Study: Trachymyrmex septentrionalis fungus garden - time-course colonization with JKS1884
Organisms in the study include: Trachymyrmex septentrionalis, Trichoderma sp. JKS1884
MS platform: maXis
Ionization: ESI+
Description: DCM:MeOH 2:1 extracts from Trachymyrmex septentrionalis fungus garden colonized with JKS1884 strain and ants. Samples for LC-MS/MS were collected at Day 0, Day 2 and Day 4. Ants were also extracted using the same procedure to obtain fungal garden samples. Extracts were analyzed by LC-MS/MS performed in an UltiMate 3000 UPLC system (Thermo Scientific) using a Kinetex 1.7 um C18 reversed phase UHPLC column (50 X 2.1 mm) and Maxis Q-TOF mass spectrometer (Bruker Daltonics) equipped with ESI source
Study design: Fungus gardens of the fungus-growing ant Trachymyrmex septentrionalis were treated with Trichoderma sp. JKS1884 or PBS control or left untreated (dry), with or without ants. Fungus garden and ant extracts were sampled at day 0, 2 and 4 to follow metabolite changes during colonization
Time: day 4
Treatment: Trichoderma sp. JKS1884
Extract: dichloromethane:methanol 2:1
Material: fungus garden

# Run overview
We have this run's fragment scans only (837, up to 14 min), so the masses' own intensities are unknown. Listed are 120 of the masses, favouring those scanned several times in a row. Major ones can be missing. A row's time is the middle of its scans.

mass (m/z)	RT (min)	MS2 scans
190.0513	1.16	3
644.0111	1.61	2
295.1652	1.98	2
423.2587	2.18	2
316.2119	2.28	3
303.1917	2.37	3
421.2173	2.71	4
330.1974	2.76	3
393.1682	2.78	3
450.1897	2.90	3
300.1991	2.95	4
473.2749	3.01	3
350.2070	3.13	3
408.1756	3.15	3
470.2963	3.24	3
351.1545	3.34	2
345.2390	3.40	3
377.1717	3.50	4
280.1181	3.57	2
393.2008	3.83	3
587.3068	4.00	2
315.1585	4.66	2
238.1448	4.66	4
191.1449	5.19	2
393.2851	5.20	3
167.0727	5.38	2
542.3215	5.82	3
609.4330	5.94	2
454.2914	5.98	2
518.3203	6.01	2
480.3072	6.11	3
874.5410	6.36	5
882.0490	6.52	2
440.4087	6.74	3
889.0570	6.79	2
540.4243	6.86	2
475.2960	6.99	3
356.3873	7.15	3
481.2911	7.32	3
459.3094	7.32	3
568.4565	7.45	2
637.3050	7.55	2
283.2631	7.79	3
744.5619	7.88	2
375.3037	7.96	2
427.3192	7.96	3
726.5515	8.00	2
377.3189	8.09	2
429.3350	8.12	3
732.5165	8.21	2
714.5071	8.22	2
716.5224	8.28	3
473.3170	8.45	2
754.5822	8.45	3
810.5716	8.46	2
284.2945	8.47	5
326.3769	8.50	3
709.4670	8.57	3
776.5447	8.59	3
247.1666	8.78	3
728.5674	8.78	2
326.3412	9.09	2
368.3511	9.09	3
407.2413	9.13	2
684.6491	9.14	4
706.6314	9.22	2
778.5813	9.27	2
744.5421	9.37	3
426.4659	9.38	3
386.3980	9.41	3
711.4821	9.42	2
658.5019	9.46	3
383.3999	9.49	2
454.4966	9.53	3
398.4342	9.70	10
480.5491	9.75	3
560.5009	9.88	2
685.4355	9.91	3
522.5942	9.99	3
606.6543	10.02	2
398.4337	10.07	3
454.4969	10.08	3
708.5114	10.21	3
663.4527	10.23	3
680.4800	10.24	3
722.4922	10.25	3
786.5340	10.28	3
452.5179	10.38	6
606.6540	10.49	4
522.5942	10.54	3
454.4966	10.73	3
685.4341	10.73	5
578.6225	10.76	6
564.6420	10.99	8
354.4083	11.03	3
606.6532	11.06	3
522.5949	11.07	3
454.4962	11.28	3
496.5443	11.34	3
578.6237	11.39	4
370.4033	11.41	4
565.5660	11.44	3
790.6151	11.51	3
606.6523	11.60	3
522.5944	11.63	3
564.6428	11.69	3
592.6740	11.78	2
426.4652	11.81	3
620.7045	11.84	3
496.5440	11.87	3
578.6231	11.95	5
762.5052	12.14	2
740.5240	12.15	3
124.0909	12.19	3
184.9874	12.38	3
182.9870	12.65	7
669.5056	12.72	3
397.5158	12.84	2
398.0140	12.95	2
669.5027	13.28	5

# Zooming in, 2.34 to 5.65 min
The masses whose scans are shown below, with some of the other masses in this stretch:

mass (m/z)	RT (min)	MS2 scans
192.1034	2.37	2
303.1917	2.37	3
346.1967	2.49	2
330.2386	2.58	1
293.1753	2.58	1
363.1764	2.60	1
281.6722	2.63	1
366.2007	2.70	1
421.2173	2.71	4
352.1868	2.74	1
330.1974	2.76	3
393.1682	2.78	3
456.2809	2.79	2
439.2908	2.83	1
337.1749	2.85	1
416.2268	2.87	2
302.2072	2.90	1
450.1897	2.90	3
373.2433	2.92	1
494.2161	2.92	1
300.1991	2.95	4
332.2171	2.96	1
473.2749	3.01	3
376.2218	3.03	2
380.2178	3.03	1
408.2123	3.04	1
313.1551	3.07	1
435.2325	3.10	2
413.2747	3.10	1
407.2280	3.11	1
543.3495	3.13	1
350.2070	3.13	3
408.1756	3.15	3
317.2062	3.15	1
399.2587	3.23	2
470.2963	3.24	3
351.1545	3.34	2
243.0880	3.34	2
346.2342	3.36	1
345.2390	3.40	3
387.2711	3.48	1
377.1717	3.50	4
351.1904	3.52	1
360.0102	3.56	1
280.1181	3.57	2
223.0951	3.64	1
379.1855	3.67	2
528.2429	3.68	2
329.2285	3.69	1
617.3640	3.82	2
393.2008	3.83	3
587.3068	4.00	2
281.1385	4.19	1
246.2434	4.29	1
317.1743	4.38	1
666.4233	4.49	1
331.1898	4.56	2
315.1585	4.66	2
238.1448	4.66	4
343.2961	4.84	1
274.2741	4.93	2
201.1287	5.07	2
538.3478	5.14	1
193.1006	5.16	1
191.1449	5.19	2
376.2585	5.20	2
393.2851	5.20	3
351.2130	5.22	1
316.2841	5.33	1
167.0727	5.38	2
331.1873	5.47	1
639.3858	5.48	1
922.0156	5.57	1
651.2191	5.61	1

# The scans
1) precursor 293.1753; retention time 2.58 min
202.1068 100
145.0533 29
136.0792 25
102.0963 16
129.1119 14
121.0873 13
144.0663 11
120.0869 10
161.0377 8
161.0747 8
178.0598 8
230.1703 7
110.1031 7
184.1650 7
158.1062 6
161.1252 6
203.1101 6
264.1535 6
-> Tentative composition C17H25O4+. A better scan would help confirm this. Much of the strong signal is not assigned to this ion.

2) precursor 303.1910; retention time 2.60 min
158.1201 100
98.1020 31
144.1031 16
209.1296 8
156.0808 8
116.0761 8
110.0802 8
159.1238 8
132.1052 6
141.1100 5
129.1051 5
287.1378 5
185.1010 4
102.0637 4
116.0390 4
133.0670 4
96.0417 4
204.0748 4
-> Tentative composition C14H27N2O5+. A better scan would help confirm this. Much of the strong signal is not assigned to this ion.

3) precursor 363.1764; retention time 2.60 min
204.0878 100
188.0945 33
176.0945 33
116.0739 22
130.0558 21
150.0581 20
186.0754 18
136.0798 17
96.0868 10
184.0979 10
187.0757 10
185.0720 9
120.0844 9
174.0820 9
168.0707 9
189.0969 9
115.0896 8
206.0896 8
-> No confident formula. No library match.

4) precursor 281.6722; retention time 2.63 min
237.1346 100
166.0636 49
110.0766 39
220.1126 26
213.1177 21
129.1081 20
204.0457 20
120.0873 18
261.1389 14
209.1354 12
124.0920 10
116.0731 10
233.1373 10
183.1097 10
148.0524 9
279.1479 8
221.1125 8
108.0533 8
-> No confident formula. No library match.

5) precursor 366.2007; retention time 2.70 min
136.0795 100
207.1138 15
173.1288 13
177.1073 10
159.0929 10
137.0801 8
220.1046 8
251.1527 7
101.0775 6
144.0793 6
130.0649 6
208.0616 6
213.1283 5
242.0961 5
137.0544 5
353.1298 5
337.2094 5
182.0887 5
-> Likely formula C18H27N3O5 ([M+H]+, ion C18H28N3O5+). Much of the strong signal is not assigned to this ion.

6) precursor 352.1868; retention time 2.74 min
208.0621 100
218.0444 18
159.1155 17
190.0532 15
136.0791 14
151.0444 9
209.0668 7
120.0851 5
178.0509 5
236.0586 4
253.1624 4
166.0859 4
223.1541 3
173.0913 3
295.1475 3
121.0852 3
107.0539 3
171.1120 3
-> Likely formula C17H25N3O5 ([M+H]+, ion C17H26N3O5+). Estimated probability 0.83.
Peak formulas, by exact mass:
  208.0621: C10H10NO4+
  178.0509: C9H8NO3+

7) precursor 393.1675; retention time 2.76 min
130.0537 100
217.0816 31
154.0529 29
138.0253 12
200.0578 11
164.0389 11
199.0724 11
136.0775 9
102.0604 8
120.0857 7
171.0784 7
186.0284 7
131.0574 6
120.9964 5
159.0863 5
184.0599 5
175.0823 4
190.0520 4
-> Likely formula C16H28N2O7S ([M+H]+, ion C16H29N2O7S+). Estimated probability 0.85.
Peak formulas, by exact mass:
  217.0816: C8H13N2O5+
  200.0578: C11H8N2O2+•
  199.0724: C8H11N2O4+
  171.0784: C7H11N2O3+
  164.0389: C5H10NO3S+
  154.0529: C10H6N2+•
  138.0253: C6H6N2S+•
  136.0775: C8H10NO+
  130.0537: C8H6N2+•
  120.9964: C3H5O3S+
  120.0857: C5H14NS+

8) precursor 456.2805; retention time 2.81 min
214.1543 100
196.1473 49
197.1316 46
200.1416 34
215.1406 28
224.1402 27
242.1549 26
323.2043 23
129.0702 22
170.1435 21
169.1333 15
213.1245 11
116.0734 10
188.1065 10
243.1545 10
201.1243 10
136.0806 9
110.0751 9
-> Composition C21H38N5O6+; not identified further. Estimated probability 1.00. Likely class: Carboxylic acids and derivatives.
Peak formulas, by exact mass:
  242.1549: C16H20NO+
  224.1402: C11H18N3O2+
  215.1406: C10H19N2O3+
  213.1245: C10H17N2O3+
  201.1243: C9H17N2O3+
  129.0702: C10H9+

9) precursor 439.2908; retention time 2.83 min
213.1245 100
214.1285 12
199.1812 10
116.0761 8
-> [M+H]+ of C22H38N4O5; a weak lead is CCC(C)C(N)C(=O)NC(CC(C)C)C(=O)N1CCCC1C(=O)N1CCCC1C(=O)O or something close to it. Estimated probability 0.51. Likely class: Polypeptides.
Peak formulas, by exact mass:
  213.1245: C10H17N2O3+
  199.1812: C11H23N2O+
Chance of each structure for C22H38N4O5 [M+H]+:
  CCC(C)C(N)C(=O)NC(CC(C)C)C(=O)N1CCCC1C(=O)N1CCCC1C(=O)O, p=0.15
  CCC(C)C(NC(=O)C(N)CC(C)C)C(=O)N1CCCC1C(=O)N1CCCC1C(=O)O (in silico), p=0.06
  CC(C)CC(N)C(=O)NC(CC(C)C)C(=O)N1CCCC1C(=O)N1CCCC1C(=O)O (in silico), p=0.05
  CCC(C)C(N)C(=O)NC(C(=O)N1CCCC1C(=O)N1CCCC1C(=O)O)C(C)CC (in silico), p=0.04
  other, p=0.70

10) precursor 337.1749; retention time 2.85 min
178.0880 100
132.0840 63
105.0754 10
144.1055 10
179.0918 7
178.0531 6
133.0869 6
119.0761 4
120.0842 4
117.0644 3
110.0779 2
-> Likely formula C17H24N2O5 ([M+H]+, ion C17H25N2O5+). Estimated probability 0.91. Likely class: Carboxylic acids and derivatives. A better scan would help confirm this.
Peak formulas, by exact mass:
  178.0880: C10H12NO2+
Chance of each structure for C17H24N2O5 [M+H]+:
  CC(C)CC(NC(=O)C(Cc1ccccc1)NCC(=O)O)C(=O)O, p=0.31
  other, p=0.69

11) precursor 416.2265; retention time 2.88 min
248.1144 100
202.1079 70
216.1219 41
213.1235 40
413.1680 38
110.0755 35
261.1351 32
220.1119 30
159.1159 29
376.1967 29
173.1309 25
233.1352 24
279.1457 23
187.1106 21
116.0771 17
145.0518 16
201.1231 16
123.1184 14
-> Composition C20H34NO8+; not identified further. A better scan would help confirm this.

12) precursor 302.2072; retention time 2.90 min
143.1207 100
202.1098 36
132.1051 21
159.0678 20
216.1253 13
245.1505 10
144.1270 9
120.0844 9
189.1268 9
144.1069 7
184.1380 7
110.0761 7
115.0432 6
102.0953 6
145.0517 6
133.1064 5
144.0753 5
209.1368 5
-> Tentative composition C14H28N3O4+. Much of the strong signal is not assigned to this ion.

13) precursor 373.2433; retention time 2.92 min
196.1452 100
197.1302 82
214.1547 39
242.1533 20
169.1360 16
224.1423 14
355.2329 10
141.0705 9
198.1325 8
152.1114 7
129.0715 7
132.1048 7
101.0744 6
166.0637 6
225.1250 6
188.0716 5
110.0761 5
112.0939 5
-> Likely formula C17H32N4O5 ([M+H]+, ion C17H33N4O5+). Estimated probability 0.92.
Peak formulas, by exact mass:
  225.1250: C11H17N2O3+
  224.1423: C13H20O3+•
  214.1547: C10H20N3O2+
  197.1302: C10H17N2O2+
  196.1452: C10H18N3O+
  188.0716: C11H10NO2+
  141.0705: C11H9+
  129.0715: C10H9+
Chance of each structure for C17H32N4O5 [M+H]+:
  Gln-Ile-Leu, CCC(C)C(NC(=O)C(N)CCC(N)=O)C(=O)NC(CC(C)C)C(=O)O, p=0.13
  Gln-Leu-Leu, CC(C)CC(NC(=O)C(CC(C)C)NC(=O)C(N)CCC(N)=O)C(=O)O, p=0.12
  Gln-Leu-Ile, CCC(C)C(NC(=O)C(CC(C)C)NC(=O)C(N)CCC(N)=O)C(=O)O, p=0.08
  Gln-Ile-Ile, CCC(C)C(NC(=O)C(NC(=O)C(N)CCC(N)=O)C(C)CC)C(=O)O, p=0.06
  other, p=0.61

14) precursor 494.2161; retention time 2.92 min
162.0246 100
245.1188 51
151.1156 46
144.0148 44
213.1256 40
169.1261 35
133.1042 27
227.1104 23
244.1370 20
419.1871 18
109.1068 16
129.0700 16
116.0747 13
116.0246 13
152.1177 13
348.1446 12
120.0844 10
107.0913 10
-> Likely formula C20H35N3O9S ([M+H]+, ion C20H36N3O9S+). Estimated probability 0.88. Likely class: Carboxylic acids and derivatives.
Peak formulas, by exact mass:
  419.1871: C18H31N2O7S+ (loss of C2H5NO2)
  245.1188: C15H17O3+
  244.1370: C12H22NO2S+
  227.1104: C12H19O2S+
  213.1256: C10H17N2O3+
  162.0246: C8H6N2S+•
  133.1042: C7H17S+
  129.0700: C10H9+
  120.0844: C5H14NS+
Chance of each structure for C20H35N3O9S [M+H]+:
  NC(CCC(=O)NC(CSC(CCCCCCCO)CC(=O)O)C(=O)NCC(=O)O)C(=O)O (in silico), p=0.18
  other, p=0.82

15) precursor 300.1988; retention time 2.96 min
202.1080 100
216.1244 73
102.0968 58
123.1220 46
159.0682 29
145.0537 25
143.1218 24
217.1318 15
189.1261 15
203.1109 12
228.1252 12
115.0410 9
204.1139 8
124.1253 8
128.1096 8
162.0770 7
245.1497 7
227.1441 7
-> Likely magnesium adduct ion: MgC12H31NO4Na+. Estimated probability 0.56.

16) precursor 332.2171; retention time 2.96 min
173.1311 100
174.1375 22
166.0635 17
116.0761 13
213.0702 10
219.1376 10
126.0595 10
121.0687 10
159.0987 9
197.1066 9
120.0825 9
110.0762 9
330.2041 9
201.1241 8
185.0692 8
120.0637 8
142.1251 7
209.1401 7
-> Tentative composition C15H30N3O5+. A better scan would help confirm this.

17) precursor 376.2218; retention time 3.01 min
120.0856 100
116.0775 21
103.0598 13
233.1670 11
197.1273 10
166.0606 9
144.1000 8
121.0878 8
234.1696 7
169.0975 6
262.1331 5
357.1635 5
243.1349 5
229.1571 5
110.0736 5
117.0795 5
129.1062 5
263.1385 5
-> Likely formula C20H29N3O4 ([M+H]+, ion C20H30N3O4+). Much of the strong signal is not assigned to this ion.

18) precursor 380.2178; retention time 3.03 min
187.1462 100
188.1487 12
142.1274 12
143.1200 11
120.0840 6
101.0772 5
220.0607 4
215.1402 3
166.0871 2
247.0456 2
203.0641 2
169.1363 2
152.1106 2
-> Likely formula C19H29N3O5 ([M+H]+, ion C19H30N3O5+). Estimated probability 0.88. Likely class: Polypeptides.
Peak formulas, by exact mass:
  187.1462: C9H19N2O2+
Chance of each structure for C19H29N3O5 [M+H]+:
  Thr-Leu-Phe, CC(C)CC(NC(=O)C(N)C(C)O)C(=O)NC(Cc1ccccc1)C(=O)O, p=0.12
  Thr-Ile-Phe, CCC(C)C(NC(=O)C(N)C(C)O)C(=O)NC(Cc1ccccc1)C(=O)O, p=0.11
  other, p=0.77

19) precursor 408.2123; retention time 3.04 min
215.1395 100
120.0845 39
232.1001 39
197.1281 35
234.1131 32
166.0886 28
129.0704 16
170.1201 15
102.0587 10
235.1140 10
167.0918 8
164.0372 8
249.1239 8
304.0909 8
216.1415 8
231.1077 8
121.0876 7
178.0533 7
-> Tentative composition C20H30N3O6+. A better scan would help confirm this.

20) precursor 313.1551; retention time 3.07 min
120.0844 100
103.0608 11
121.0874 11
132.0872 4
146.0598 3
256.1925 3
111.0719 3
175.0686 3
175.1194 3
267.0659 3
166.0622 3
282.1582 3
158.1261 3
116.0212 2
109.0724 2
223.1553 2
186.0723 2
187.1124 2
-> Composition C18H21N2O3+; not identified further. Much of the strong signal is not assigned to this ion.

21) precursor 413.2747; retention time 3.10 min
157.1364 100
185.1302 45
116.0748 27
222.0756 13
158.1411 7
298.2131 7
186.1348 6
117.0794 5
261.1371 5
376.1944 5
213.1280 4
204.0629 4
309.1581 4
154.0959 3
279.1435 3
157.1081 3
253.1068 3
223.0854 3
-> Tentative composition C20H37N4O5+. A better scan would help confirm this. Much of the strong signal is not assigned to this ion.

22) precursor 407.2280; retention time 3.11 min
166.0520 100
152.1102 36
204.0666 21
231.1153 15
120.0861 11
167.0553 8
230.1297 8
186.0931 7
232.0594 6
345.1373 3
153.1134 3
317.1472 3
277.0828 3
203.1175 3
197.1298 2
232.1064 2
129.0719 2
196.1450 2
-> Tentative composition C20H31N4O5+. This ion alone may not settle the call.

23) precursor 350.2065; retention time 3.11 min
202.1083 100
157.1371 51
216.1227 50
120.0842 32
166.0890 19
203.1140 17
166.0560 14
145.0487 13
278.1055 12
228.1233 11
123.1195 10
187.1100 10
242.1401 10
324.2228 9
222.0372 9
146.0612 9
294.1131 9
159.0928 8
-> Tentative composition C18H28N3O4+. Estimated probability 0.60.
Peak formulas, by exact mass:
  242.1401: C12H20NO4+
  228.1233: C11H18NO4+
  216.1227: C10H18NO4+
  202.1083: C9H16NO4+
  159.0928: C10H11N2+
  146.0612: C9H8NO+
Chance of each structure for C18H27N3O4 [M+H]+:
  Ala-Leu-Phe, CC(C)CC(NC(=O)C(C)N)C(=O)NC(Cc1ccccc1)C(=O)O, p=0.05
  Leu-Ala-Phe, CC(C)CC(N)C(=O)NC(C)C(=O)NC(Cc1ccccc1)C(=O)O, p=0.04
  Methylamino-phenylalanyl-leucyl-hydroxamic acid, CNC(=O)C(Cc1ccccc1)NC(=O)C(CC(=O)NO)CC(C)C, p=0.04
  Ile-Ala-Phe, CCC(C)C(N)C(=O)NC(C)C(=O)NC(Cc1ccccc1)C(=O)O, p=0.03
  other, p=0.84

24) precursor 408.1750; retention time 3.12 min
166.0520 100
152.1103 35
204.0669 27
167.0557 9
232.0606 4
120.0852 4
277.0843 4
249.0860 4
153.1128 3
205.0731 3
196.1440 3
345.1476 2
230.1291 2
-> Tentative composition C19H26N3O7+.

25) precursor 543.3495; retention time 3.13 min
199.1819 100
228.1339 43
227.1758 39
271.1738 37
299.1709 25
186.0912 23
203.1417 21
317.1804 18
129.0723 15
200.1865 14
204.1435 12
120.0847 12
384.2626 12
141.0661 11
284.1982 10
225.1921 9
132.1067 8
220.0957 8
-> Likely formula C25H46N6O7 ([M+H]+, ion C25H47N6O7+). Estimated probability 0.94.
Peak formulas, by exact mass:
  384.2626: C18H34N5O4+
  317.1804: C8H25N6O7+
  284.1982: C14H26N3O3+
  271.1738: C7H23N6O5+
  228.1339: C8H16N6O2+•
  227.1758: C12H23N2O2+
  203.1417: C12H17N3+•
  199.1819: C11H23N2O+
  141.0661: C6H9N2O2+

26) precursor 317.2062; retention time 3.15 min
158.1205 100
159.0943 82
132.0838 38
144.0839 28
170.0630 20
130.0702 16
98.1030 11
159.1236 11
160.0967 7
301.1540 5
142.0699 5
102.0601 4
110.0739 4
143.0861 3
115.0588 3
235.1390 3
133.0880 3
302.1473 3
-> Composition C15H29N2O5+; not identified further. A better scan would help confirm this. Much of the strong signal is not assigned to this ion.

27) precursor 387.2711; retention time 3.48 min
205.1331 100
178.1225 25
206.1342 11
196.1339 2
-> Composition C20H36N4NaO2+; not identified further. Estimated probability 0.98.
Peak formulas, by exact mass:
  205.1331: C10H18N2NaO+

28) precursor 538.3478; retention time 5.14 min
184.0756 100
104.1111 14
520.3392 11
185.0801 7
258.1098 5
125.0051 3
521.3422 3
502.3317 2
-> Likely formula C26H52NO8P ([M+H]+, ion C26H53NO8P+). Estimated probability 0.96. Likely class: Glycerophospholipids.
Peak formulas, by exact mass:
  520.3392: C26H51NO7P+ (loss of H2O)
  258.1098: C8H21NO6P+
  184.0756: C12H10NO+

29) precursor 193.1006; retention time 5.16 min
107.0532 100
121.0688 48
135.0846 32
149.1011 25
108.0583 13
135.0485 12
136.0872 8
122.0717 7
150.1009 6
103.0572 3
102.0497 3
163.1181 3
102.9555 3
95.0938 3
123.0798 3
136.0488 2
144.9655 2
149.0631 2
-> Ranked ion formulas (unconfirmed): C7H17N2O2S+, score 0.26. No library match.

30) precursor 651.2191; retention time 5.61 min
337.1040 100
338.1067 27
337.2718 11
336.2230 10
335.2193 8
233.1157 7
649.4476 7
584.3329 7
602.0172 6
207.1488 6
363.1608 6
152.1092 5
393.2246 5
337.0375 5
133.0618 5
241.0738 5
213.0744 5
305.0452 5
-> Tentative composition C36H36NaO10+. Estimated probability 0.58.
Peak formulas, by exact mass:
  393.2246: C29H29O+
  233.1157: C12H18NaO3+
  213.0744: C8H14NaO5+

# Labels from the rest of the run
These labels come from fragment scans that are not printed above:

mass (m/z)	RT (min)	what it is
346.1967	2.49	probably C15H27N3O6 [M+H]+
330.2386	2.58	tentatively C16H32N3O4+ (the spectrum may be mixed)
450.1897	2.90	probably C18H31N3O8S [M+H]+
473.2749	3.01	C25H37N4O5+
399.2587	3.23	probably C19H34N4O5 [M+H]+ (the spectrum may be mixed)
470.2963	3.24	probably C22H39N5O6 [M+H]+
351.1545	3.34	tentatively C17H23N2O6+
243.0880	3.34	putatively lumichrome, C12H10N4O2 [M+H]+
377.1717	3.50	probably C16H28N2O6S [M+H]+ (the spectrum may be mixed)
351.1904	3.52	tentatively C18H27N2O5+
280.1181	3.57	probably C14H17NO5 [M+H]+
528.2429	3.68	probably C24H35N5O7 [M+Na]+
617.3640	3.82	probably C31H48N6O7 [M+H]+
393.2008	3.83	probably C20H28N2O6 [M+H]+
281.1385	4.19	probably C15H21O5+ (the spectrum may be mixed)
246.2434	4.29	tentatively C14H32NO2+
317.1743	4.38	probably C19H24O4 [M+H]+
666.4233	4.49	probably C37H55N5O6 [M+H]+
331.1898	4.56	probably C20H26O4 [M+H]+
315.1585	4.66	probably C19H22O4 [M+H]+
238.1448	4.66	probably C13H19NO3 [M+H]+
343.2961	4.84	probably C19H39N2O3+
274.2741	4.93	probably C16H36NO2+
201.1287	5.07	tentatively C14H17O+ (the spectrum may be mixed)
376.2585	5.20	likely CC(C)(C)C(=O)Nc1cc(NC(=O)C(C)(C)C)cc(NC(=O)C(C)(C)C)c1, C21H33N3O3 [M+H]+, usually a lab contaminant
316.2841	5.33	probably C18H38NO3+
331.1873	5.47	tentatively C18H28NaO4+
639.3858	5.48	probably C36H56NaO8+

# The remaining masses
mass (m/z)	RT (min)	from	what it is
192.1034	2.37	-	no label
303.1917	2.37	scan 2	tentatively C14H27N2O5+ (the spectrum may be mixed)
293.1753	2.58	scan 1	tentatively C17H25O4+ (the spectrum may be mixed)
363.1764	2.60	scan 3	no label
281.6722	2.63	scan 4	no label
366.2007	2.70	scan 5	probably C18H27N3O5 [M+H]+ (the spectrum may be mixed)
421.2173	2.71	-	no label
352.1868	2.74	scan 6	probably C17H25N3O5 [M+H]+
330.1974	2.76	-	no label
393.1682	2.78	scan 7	probably C16H28N2O7S [M+H]+
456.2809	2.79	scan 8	C21H38N5O6+
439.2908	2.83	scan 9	tentatively CCC(C)C(N)C(=O)NC(CC(C)C)C(=O)N1CCCC1C(=O)N1CCCC1C(=O)O or an isomer, C22H38N4O5 [M+H]+
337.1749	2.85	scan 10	probably C17H24N2O5 [M+H]+
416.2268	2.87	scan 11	probably C20H34NO8+
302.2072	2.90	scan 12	tentatively C14H28N3O4+ (the spectrum may be mixed)
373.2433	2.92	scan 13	probably C17H32N4O5 [M+H]+
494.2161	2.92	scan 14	probably C20H35N3O9S [M+H]+
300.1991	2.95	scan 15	probably a magnesium adduct ion
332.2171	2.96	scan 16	tentatively C15H30N3O5+
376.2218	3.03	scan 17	probably C20H29N3O4 [M+H]+ (the spectrum may be mixed)
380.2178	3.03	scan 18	probably C19H29N3O5 [M+H]+
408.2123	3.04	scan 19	tentatively C20H30N3O6+
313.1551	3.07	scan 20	probably C18H21N2O3+ (the spectrum may be mixed)
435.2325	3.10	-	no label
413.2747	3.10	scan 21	tentatively C20H37N4O5+ (the spectrum may be mixed)
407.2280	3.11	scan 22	tentatively C20H31N4O5+
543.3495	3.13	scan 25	probably C25H46N6O7 [M+H]+
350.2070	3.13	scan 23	tentatively C18H28N3O4+
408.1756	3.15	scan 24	tentatively C19H26N3O7+
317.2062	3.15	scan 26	probably C15H29N2O5+ (the spectrum may be mixed)
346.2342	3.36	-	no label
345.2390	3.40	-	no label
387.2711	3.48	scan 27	C20H36N4NaO2+
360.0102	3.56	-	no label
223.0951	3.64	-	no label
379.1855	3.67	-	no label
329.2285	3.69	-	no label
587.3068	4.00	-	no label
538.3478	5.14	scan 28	probably C26H52NO8P [M+H]+
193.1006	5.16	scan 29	no label
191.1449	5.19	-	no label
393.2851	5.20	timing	probably [M+NH4]+ of the molecule that gives 376.2585 (C21H33N3O3), usually a lab contaminant
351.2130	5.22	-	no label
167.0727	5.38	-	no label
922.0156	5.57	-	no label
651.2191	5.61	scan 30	tentatively C36H36NaO10+

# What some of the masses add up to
- At 5.20 min, 2 masses probably come from one molecule, likely CC(C)(C)C(=O)Nc1cc(NC(=O)C(C)(C)C)cc(NC(=O)C(C)(C)C)c1 (C21H33N3O3), usually a lab contaminant: 376.2585 [M+H]+ and 393.2851 [M+NH4]+.